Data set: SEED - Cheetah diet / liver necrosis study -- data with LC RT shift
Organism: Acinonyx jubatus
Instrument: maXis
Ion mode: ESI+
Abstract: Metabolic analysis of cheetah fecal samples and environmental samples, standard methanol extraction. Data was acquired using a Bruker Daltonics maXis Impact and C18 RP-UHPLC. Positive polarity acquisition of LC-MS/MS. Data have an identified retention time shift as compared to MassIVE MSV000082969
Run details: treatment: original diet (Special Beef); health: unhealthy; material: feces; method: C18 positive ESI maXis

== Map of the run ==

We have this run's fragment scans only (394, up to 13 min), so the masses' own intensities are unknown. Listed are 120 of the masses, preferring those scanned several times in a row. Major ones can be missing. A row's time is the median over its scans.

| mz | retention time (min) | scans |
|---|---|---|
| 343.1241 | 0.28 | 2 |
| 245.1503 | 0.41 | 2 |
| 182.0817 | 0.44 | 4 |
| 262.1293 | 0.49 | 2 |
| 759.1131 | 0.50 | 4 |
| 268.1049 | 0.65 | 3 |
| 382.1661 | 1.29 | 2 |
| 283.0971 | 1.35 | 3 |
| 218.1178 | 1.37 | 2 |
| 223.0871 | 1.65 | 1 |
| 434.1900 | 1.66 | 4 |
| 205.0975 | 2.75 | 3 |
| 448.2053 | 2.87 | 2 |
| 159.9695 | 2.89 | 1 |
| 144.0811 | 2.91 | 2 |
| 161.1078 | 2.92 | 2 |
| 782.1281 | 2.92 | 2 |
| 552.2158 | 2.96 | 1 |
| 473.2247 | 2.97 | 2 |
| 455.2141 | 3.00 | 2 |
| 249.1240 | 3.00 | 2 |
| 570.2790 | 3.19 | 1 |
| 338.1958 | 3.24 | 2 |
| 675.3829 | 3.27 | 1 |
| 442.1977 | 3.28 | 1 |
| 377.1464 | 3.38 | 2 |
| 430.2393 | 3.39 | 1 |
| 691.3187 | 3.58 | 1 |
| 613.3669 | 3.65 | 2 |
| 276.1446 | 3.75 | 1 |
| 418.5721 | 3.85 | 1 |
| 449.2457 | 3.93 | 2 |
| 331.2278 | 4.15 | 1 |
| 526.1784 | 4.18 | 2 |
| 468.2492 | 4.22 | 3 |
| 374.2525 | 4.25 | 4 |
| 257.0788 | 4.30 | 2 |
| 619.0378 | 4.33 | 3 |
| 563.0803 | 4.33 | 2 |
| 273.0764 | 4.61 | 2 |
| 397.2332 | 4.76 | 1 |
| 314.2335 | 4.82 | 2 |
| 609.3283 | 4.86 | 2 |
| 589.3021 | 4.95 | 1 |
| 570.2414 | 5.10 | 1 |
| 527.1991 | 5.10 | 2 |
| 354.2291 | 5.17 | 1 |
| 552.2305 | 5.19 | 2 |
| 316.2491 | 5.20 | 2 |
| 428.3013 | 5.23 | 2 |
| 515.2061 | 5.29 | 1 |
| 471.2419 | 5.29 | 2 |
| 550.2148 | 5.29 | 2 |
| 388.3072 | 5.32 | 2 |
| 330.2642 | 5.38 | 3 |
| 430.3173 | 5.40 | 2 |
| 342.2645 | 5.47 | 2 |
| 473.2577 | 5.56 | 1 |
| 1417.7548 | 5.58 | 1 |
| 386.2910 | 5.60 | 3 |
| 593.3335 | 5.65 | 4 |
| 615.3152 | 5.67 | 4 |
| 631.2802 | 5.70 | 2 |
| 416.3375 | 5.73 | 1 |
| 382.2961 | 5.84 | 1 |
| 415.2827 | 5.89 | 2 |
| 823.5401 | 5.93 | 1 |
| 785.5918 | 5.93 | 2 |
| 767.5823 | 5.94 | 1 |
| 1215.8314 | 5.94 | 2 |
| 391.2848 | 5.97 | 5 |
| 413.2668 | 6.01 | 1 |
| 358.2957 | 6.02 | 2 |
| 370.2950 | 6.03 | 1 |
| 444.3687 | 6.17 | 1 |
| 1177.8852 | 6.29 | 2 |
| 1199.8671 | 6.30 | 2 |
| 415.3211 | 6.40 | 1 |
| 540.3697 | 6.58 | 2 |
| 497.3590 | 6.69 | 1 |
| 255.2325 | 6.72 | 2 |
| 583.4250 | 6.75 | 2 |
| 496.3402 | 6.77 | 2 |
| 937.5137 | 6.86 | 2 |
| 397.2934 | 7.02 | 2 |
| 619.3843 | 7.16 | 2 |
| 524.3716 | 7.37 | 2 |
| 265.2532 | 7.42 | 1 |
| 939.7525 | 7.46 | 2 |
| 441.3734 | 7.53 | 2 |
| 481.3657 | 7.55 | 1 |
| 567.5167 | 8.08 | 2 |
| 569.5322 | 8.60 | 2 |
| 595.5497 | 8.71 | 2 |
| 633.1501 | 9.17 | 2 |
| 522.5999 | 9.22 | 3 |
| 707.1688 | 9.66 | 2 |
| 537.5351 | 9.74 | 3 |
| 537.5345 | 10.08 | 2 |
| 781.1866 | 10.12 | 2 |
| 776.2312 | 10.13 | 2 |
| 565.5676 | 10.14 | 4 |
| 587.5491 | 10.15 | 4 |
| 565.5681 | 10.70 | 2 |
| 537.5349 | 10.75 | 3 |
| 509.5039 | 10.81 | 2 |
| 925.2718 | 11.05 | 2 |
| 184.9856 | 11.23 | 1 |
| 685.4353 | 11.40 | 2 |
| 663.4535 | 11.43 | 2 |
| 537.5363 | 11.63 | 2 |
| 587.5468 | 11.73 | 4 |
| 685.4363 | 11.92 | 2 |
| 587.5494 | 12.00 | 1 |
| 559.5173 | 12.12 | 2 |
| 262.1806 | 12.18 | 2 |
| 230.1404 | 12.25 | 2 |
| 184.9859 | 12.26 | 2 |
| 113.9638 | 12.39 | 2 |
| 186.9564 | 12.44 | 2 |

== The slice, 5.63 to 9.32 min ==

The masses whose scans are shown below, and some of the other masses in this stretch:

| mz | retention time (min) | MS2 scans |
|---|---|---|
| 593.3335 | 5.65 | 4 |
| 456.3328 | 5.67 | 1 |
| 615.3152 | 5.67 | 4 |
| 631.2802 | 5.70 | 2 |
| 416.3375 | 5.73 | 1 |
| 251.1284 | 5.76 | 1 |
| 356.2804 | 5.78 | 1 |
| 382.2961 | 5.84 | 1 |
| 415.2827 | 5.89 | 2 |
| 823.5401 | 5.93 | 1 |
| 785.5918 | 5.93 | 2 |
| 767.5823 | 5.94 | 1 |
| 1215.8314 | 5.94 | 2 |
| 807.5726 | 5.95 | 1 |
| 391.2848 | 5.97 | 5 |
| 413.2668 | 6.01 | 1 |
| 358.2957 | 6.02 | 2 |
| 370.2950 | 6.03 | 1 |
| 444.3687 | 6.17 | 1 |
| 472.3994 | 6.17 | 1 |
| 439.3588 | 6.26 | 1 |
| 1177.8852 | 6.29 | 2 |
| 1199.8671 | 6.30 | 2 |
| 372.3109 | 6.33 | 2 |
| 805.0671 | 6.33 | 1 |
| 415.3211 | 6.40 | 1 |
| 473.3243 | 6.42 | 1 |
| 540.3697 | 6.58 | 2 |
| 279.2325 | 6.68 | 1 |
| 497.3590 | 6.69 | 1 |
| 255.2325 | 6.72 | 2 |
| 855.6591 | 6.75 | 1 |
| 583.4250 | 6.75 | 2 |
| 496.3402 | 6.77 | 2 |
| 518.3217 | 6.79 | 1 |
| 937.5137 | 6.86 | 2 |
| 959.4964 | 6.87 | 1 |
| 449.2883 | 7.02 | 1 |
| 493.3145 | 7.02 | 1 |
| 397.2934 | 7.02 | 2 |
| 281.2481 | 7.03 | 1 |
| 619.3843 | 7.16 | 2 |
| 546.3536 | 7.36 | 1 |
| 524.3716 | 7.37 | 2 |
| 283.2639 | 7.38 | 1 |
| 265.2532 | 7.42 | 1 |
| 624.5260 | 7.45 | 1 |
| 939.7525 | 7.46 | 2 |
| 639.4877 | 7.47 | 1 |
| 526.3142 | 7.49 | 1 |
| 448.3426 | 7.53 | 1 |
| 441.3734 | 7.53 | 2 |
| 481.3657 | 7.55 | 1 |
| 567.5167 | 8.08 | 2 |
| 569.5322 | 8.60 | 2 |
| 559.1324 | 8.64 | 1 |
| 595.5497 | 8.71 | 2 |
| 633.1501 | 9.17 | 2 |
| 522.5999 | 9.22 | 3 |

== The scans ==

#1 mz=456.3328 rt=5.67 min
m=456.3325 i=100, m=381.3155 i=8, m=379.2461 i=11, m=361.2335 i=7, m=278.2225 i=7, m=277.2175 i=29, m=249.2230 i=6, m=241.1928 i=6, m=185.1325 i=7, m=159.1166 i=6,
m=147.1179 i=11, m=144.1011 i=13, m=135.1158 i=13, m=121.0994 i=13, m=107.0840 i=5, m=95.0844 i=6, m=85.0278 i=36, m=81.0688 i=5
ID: CAR 18:2;O2, C25H45NO6, [M+H]+; acylcarnitine by its class-specific fragments.
Peak formulas, by exact mass: 85.0278 = C4H5O2+; 147.1179 = C11H15+; 159.1166 = C12H15+; 185.1325 = C14H17+; 249.2230 = C17H29O+; 277.2175 = C18H29O2+; 456.3325 = precursor

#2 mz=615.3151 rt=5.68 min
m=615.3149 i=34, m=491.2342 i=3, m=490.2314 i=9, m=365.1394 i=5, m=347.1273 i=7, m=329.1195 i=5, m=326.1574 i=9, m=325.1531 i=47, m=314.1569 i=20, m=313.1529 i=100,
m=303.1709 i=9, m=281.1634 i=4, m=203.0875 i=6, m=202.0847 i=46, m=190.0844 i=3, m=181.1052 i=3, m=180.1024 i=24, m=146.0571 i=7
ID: [M+Na]+ of C33H44N4O6; best candidate, uncertain: Urobilinogen, CCC1=C(C)C(Cc2[nH]c(Cc3[nH]c(CC4NC(=O)C(C)=C4CC)c(C)c3CCC(=O)O)c(CCC(=O)O)c2C)NC1=O. Class: Tetrapyrroles and derivatives.
Chance of each structure for C33H44N4O6 [M+Na]+: Urobilinogen, CCC1=C(C)C(Cc2[nH]c(Cc3[nH]c(CC4NC(=O)C(C)=C4CC)c(C)c3CCC(=O)O)c(CCC(=O)O)c2C)NC1=O 0.55; CCC1=C(C)C(Cc2[nH]c(Cc3[nH]c(CC4NC(=O)C(CC)=C4C)c(C)c3CCC(=O)O)c(CCC(=O)O)c2C)NC1=O 0.16; none of these 0.29
Peak formulas, by exact mass: 180.1024 = C10H14NO2+; 202.0847 = C10H13NNaO2+; 303.1709 = C17H23N2O3+; 313.1529 = C16H22N2NaO3+; 325.1531 = C17H22N2NaO3+; 490.2314 = C26H33N3NaO5+; 615.3149 = precursor

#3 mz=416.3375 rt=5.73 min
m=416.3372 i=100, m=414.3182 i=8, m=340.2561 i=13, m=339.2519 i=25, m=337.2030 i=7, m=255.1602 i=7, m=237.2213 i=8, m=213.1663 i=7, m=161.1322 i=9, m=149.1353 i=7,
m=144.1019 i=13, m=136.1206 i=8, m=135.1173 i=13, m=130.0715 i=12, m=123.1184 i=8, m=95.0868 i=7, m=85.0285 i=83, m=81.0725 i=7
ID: Lipid: CAR 16:0;O (C23H45NO5, [M+H]+).
Peak formulas, by exact mass: 85.0285 = C4H5O2+; 135.1173 = C10H15+; 144.1019 = C7H14NO2+; 161.1322 = C12H17+; 237.2213 = C16H29O+; 416.3372 = precursor

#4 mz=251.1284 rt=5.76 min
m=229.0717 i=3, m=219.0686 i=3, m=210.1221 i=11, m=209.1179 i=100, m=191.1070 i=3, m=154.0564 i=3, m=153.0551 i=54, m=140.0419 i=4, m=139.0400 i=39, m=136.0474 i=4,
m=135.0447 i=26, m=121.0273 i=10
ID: Ion C14H19O4+, likely [M+H]+ of C14H18O4; structure open.
Peak formulas, by exact mass: 135.0447 = C8H7O2+; 139.0400 = C7H7O3+; 153.0551 = C8H9O3+; 209.1179 = C12H17O3+

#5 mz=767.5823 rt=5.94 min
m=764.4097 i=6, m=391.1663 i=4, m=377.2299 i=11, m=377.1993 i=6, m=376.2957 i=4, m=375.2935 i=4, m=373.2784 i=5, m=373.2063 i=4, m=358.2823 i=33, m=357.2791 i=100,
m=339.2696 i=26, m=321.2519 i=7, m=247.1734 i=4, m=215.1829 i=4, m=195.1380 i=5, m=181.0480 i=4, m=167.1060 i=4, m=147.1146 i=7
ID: Ion formula C48H79O7+; adduct and structure open. This ion alone may not settle the call.
Peak formulas, by exact mass: 195.1380 = C12H19O2+; 339.2696 = C24H35O+; 357.2791 = C24H37O2+

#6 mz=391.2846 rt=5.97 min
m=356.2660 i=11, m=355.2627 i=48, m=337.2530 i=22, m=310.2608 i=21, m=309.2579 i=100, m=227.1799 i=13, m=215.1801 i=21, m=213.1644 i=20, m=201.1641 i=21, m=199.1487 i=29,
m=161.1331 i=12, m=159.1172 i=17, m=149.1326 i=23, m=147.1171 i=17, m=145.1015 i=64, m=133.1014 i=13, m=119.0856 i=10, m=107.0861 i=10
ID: 12-Ketolithocholic acid, C24H38O4, [M+H]+, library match (level 2). SMILES CC(CCC(=O)O)C1CCC2C3CCC4CC(O)CCC4(C)C3CC(=O)C12C. Belongs to Steroids and steroid derivatives.
Peak formulas, by exact mass: 107.0861 = C8H11+; 119.0856 = C9H11+; 133.1014 = C10H13+; 145.1015 = C11H13+; 147.1171 = C11H15+; 149.1326 = C11H17+; 159.1172 = C12H15+; 161.1331 = C12H17+; 199.1487 = C15H19+; 201.1641 = C15H21+; 213.1644 = C16H21+; 215.1801 = C16H23+; 227.1799 = C17H23+; 309.2579 = C23H33+; 337.2530 = C24H33O+; 355.2627 = C24H35O2+

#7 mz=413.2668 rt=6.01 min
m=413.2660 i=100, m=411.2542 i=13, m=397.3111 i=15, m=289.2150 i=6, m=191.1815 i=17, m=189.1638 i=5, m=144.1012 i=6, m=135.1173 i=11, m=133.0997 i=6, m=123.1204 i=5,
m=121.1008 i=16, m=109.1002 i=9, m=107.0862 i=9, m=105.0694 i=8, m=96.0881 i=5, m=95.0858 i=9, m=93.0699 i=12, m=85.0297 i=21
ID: Comes out with scan 6, and together they fit one molecule, C24H38O4, as [M+H]+ there and [M+Na]+ here. The ion is then C24H38NaO4+.
Peak formulas, by exact mass: 93.0699 = C7H9+; 95.0858 = C7H11+; 105.0694 = C8H9+; 107.0862 = C8H11+; 121.1008 = C9H13+; 135.1173 = C10H15+; 189.1638 = C14H21+; 289.2150 = C17H30NaO2+; 413.2660 = precursor

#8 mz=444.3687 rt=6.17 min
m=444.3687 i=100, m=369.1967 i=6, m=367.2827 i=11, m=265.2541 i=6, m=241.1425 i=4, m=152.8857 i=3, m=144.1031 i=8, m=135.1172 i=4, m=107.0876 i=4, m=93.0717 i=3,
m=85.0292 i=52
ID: CAR 18:0;O, C25H49NO5, [M+H]+; acylcarnitine by its class-specific fragments.
Peak formulas, by exact mass: 85.0292 = C4H5O2+; 135.1172 = C10H15+; 144.1031 = C7H14NO2+; 265.2541 = C18H33O+; 444.3687 = precursor

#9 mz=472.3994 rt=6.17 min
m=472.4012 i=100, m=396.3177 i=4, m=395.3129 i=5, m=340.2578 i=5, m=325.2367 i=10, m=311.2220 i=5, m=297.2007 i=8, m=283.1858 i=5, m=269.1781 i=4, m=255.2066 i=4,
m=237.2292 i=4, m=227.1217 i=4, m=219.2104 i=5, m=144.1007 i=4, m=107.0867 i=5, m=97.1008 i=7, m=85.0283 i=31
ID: Best ion formula, uncertain: C27H54NO5+.

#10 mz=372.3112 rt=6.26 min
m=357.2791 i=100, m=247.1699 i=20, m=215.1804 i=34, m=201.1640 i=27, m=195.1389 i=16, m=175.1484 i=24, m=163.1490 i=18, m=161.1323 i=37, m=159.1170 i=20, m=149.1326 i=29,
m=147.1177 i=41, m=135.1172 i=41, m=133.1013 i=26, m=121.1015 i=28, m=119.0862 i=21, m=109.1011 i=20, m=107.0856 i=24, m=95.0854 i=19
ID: Ion formula C21H42NO4+; adduct and structure open. This scan alone may not settle the call.
Peak formulas, by exact mass: 95.0854 = C7H11+; 107.0856 = C8H11+; 109.1011 = C8H13+; 119.0862 = C9H11+; 121.1015 = C9H13+; 133.1013 = C10H13+; 135.1172 = C10H15+; 147.1177 = C11H15+; 149.1326 = C11H17+; 159.1170 = C12H15+; 161.1323 = C12H17+; 163.1490 = C12H19+; 175.1484 = C13H19+; 195.1389 = C12H19O2+; 201.1640 = C15H21+

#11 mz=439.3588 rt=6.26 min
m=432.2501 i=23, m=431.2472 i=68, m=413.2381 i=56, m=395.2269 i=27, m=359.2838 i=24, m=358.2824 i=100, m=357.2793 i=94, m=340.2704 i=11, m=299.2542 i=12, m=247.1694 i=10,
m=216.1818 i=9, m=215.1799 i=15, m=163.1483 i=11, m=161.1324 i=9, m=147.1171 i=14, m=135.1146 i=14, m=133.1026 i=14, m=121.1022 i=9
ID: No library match. No confident formula. By mass alone: 163.1483 C12H19+, 161.1324 C12H17+, 147.1171 C11H15+.

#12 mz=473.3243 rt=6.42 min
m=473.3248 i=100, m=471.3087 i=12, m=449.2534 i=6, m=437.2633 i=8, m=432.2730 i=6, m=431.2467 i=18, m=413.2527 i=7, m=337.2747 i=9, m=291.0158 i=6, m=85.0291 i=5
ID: Best ion formula, uncertain: C27H46NaO5+.

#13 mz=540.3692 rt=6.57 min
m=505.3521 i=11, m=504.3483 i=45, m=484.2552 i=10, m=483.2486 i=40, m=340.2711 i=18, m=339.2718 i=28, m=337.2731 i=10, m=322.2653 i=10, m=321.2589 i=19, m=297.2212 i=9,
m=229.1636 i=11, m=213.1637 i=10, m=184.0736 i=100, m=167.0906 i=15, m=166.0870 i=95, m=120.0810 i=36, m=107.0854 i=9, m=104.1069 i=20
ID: Level 4: C33H49NO5 | [M+H]+.
Peak formulas, by exact mass: 104.1069 = C5H14NO+; 107.0854 = C8H11+; 120.0810 = C8H10N+; 166.0870 = C9H12NO2+; 213.1637 = C16H21+; 297.2212 = C21H29O+; 321.2589 = C24H33+; 504.3483 = C33H46NO3+

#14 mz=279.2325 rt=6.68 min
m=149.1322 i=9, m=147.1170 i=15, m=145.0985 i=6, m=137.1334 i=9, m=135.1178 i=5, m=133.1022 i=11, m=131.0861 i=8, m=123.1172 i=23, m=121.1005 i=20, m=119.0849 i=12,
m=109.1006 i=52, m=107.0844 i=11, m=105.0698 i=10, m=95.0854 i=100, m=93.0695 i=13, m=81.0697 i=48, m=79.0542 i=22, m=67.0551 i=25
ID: Ion formula C18H31O2+; adduct and structure open. Class: Fatty Acyls.
Peak formulas, by exact mass: 67.0551 = C5H7+; 79.0542 = C6H7+; 81.0697 = C6H9+; 93.0695 = C7H9+; 95.0854 = C7H11+; 105.0698 = C8H9+; 109.1006 = C8H13+; 119.0849 = C9H11+; 121.1005 = C9H13+; 123.1172 = C9H15+; 131.0861 = C10H11+; 133.1022 = C10H13+; 135.1178 = C10H15+; 137.1334 = C10H17+; 147.1170 = C11H15+; 149.1322 = C11H17+

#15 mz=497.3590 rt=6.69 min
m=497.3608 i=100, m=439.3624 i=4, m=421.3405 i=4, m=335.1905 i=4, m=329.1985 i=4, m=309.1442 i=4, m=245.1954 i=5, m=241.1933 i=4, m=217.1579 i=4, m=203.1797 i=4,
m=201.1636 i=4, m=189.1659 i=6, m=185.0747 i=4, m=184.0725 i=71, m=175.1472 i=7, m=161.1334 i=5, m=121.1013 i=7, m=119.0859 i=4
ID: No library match. No confident formula. By mass alone: 161.1334 C12H17+, 121.1013 C9H13+, 119.0859 C9H11+.

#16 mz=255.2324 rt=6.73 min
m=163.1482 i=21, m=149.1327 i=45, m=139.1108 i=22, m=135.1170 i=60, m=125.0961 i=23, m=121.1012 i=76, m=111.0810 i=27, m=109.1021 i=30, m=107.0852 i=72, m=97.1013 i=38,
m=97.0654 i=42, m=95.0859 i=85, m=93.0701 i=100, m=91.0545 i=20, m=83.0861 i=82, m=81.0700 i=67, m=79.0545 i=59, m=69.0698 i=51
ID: Ion formula C16H31O2+; adduct and structure open. Class: Fatty Acyls.
Peak formulas, by exact mass: 69.0698 = C5H9+; 79.0545 = C6H7+; 81.0700 = C6H9+; 83.0861 = C6H11+; 91.0545 = C7H7+; 93.0701 = C7H9+; 95.0859 = C7H11+; 97.0654 = C6H9O+; 97.1013 = C7H13+; 107.0852 = C8H11+; 109.1021 = C8H13+; 111.0810 = C7H11O+; 121.1012 = C9H13+; 125.0961 = C8H13O+; 135.1170 = C10H15+

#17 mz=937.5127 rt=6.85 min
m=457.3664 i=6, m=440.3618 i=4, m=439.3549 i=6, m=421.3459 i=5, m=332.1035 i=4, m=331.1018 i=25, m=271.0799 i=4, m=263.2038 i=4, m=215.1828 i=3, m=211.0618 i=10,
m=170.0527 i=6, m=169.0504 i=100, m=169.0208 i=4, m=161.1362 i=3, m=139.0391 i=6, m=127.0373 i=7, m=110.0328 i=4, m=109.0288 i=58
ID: Best ion formula, uncertain: C49H77O17+. This scan alone may not settle the call.
Peak formulas, by exact mass: 109.0288 = C6H5O2+; 139.0391 = C7H7O3+; 169.0504 = C8H9O4+; 331.1018 = C14H19O9+; 421.3459 = C30H45O+

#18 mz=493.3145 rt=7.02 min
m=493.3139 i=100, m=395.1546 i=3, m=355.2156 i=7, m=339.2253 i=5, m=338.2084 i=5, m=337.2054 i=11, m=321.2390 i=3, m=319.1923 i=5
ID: Best ion formula, uncertain: C26H46NaO7+. This scan alone may not settle the call.

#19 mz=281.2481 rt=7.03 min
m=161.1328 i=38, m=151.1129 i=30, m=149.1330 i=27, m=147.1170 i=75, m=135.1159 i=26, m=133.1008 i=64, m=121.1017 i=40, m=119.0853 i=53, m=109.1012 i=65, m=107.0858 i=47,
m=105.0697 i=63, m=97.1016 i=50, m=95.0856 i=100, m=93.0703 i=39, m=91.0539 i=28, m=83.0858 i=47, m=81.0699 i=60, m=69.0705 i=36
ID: Ion formula C18H33O2+; adduct and structure open. Class: Fatty Acyls.
Peak formulas, by exact mass: 69.0705 = C5H9+; 81.0699 = C6H9+; 83.0858 = C6H11+; 91.0539 = C7H7+; 93.0703 = C7H9+; 95.0856 = C7H11+; 97.1016 = C7H13+; 105.0697 = C8H9+; 107.0858 = C8H11+; 109.1012 = C8H13+; 119.0853 = C9H11+; 121.1017 = C9H13+; 133.1008 = C10H13+; 147.1170 = C11H15+; 149.1330 = C11H17+; 151.1129 = C10H15O+

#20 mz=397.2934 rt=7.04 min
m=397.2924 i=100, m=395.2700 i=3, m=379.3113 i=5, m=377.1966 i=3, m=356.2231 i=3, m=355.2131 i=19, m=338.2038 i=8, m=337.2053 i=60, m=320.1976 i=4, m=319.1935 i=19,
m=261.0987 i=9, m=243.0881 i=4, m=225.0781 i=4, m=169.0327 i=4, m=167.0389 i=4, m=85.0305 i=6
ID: Ion formula C21H42NaO5+; adduct and structure open. This ion alone may not settle the call.

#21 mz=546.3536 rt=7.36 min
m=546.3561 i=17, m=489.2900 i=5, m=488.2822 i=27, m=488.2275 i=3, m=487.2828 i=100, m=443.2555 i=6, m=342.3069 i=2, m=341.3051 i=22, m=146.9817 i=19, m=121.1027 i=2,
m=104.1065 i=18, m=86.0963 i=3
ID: [M+Na]+ of LPC 18:0, C26H54NO7P; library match, given at the level the spectrum supports. Class: lysophosphatidylcholine.
Peak formulas, by exact mass: 86.0963 = C5H12N+; 104.1065 = C5H14NO+; 146.9817 = C2H5NaO4P+; 341.3051 = C21H41O3+; 487.2828 = C23H45NaO7P+; 546.3561 = precursor

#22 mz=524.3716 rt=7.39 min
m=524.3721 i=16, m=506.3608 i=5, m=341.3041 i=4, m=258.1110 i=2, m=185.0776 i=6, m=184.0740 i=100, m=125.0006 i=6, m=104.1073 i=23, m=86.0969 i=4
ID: Elutes with scan 21, and together they fit one molecule, C26H54NO7P, as [M+Na]+ there and [M+H]+ here. LPC 18:0, C26H54NO7P, [M+H]+; lysophosphatidylcholine by its class-specific fragments.
Peak formulas, by exact mass: 86.0969 = C5H12N+; 104.1073 = C5H14NO+; 125.0006 = C2H6O4P+; 184.0740 = C5H15NO4P+; 506.3608 = C26H53NO6P+; 524.3721 = precursor

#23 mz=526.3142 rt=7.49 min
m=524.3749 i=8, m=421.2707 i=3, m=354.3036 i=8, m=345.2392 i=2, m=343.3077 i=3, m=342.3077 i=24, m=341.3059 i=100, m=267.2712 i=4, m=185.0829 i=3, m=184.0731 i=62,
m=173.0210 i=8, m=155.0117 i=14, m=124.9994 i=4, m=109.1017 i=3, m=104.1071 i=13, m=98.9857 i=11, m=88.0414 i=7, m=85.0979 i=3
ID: A weak lead: LPS 18:0, C24H48NO9P, [M+H]+.
Peak formulas, by exact mass: 104.1071 = C5H14NO+; 124.9994 = C2H6O4P+; 155.0117 = C3H8O5P+; 173.0210 = C3H10O6P+; 184.0731 = C5H15NO4P+; 341.3059 = C21H41O3+

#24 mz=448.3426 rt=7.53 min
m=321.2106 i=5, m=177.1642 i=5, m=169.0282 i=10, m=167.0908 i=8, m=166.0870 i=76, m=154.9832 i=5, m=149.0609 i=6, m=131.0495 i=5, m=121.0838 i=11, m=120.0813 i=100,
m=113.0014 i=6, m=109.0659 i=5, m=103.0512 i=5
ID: Ion formula C27H46NO4+; adduct and structure open.
Peak formulas, by exact mass: 109.0659 = C7H9O+; 120.0813 = C8H10N+; 131.0495 = C9H7O+; 149.0609 = C9H9O2+; 166.0870 = C9H12NO2+; 177.1642 = C13H21+

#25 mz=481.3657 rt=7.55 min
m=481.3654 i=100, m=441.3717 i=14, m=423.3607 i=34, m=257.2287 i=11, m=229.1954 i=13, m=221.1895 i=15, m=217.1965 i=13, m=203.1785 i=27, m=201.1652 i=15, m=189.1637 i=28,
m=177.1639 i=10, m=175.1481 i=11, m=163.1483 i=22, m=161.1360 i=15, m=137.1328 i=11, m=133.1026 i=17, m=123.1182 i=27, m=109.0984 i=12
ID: Ion C30H50NaO3+, likely [M+Na]+ of C30H50O3; structure open.
Peak formulas, by exact mass: 137.1328 = C10H17+; 163.1483 = C12H19+; 175.1481 = C13H19+; 177.1639 = C13H21+; 189.1637 = C14H21+; 201.1652 = C15H21+; 217.1965 = C16H25+; 229.1954 = C17H25+; 423.3607 = C28H48NaO+; 481.3654 = precursor

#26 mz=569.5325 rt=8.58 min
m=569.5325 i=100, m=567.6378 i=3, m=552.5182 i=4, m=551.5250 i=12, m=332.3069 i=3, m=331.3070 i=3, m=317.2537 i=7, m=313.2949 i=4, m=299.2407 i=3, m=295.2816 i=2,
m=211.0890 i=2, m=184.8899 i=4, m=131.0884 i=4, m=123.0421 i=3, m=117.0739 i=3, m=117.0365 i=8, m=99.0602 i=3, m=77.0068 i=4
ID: Best ion formula, uncertain: C39H69O2+. This scan alone may not settle the call.

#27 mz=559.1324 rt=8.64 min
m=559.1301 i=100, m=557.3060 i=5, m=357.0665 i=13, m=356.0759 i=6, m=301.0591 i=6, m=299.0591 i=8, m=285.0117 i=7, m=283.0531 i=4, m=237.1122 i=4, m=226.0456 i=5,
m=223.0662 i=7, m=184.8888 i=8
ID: Likely siloxane background ion. This scan alone may not settle the call.

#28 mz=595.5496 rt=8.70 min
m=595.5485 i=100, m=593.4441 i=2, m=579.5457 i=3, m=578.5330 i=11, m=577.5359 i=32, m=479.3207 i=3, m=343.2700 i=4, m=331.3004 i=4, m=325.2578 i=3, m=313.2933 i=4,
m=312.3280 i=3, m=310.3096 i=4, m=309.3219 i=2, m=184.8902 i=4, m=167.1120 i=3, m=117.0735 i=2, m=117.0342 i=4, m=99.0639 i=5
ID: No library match. No confident formula.

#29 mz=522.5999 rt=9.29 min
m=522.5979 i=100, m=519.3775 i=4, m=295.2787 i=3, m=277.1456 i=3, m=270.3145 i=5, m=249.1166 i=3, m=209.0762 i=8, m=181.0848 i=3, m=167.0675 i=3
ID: Best ion formula, uncertain: C36H76N+. This scan alone may not settle the call.

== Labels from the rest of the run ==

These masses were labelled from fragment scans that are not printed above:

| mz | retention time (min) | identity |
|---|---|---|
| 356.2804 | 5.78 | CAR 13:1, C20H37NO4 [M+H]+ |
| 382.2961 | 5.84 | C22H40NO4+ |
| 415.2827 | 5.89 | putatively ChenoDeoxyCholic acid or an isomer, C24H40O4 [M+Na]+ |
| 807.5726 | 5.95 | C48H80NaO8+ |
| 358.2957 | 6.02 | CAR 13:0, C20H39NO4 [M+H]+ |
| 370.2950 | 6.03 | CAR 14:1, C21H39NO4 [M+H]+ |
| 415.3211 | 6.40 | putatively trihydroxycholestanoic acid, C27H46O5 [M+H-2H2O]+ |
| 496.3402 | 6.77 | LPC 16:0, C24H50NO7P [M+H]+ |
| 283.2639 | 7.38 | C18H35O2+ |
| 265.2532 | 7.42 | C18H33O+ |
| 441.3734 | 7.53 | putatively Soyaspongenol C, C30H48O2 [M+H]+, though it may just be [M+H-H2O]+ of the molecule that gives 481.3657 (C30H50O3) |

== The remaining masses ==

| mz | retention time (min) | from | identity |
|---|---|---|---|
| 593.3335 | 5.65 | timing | probably [M+H]+ of the molecule that gives 615.3152 (tentatively Urobilinogen) |
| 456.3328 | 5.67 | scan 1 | CAR 18:2;O2, C25H45NO6 [M+H]+ |
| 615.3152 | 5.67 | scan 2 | tentatively Urobilinogen, C33H44N4O6 [M+Na]+ |
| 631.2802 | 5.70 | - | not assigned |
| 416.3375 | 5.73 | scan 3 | CAR 16:0;O, C23H45NO5 [M+H]+ |
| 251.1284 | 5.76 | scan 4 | probably C14H18O4 [M+H]+ |
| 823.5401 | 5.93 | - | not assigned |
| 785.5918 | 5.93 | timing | probably [2M+H]+ of the molecule that gives 415.2827 (putatively ChenoDeoxyCholic acid or an isomer) |
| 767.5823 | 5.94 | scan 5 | probably C48H79O7+ |
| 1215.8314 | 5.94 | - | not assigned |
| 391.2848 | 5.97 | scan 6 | putatively 12-Ketolithocholic acid, C24H38O4 [M+H]+ |
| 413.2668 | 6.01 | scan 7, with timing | probably [M+Na]+ of the molecule that gives 391.2848 (putatively 12-Ketolithocholic acid) |
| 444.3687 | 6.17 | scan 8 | CAR 18:0;O, C25H49NO5 [M+H]+ |
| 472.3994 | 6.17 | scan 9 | tentatively C27H54NO5+ |
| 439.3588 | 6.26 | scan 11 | not assigned |
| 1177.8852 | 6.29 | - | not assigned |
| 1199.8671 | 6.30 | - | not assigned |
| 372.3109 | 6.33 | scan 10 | probably C21H42NO4+ |
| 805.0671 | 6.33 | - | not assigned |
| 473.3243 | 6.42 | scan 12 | tentatively C27H46NaO5+ |
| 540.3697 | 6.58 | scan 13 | probably C33H49NO5 [M+H]+ |
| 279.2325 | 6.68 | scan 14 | C18H31O2+ |
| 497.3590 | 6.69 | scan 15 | not assigned |
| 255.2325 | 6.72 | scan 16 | C16H31O2+ |
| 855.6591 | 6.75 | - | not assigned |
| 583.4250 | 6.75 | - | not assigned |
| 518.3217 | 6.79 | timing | probably [M+Na]+ of the molecule that gives 496.3402 (LPC 16:0) |
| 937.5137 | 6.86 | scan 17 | tentatively C49H77O17+ |
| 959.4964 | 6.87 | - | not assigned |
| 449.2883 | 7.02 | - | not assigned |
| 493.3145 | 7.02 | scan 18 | tentatively C26H46NaO7+ |
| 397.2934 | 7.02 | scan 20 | probably C21H42NaO5+ |
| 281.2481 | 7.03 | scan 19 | C18H33O2+ |
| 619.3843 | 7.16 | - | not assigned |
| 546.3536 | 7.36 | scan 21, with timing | probably [M+Na]+ of the molecule that gives 524.3716 (LPC 18:0) |
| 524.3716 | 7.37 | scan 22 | LPC 18:0, C26H54NO7P [M+H]+ |
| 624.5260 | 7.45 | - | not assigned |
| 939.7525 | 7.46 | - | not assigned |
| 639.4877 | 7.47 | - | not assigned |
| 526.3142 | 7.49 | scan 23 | tentatively LPS 18:0, C24H48NO9P [M+H]+ |
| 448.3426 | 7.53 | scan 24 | C27H46NO4+ |
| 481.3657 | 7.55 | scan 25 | probably C30H50O3 [M+Na]+ |
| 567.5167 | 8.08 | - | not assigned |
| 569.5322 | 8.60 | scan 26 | tentatively C39H69O2+ |
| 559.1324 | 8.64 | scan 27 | probably a siloxane background ion |
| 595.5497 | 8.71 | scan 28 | not assigned |
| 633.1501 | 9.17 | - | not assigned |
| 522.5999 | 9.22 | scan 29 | tentatively C36H76N+ |

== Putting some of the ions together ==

- At 5.67 min, 2 masses probably come from one molecule, tentatively Urobilinogen (C33H44N4O6): 615.3152 [M+Na]+ and 593.3335 [M+H]+.
- At 5.89 min, 2 masses probably come from one molecule, putatively ChenoDeoxyCholic acid or an isomer (C24H40O4): 415.2827 [M+Na]+ and 785.5918 [2M+H]+.
- At 5.97 min, 2 masses probably come from one molecule, putatively 12-Ketolithocholic acid (C24H38O4): 391.2848 [M+H]+ and 413.2668 [M+Na]+.
- At 6.77 min, 2 masses probably come from one molecule, LPC 16:0 (C24H50NO7P): 496.3402 [M+H]+ and 518.3217 [M+Na]+.
- At 7.37 min, 2 masses probably come from one molecule, LPC 18:0 (C26H54NO7P): 524.3716 [M+H]+ and 546.3536 [M+Na]+.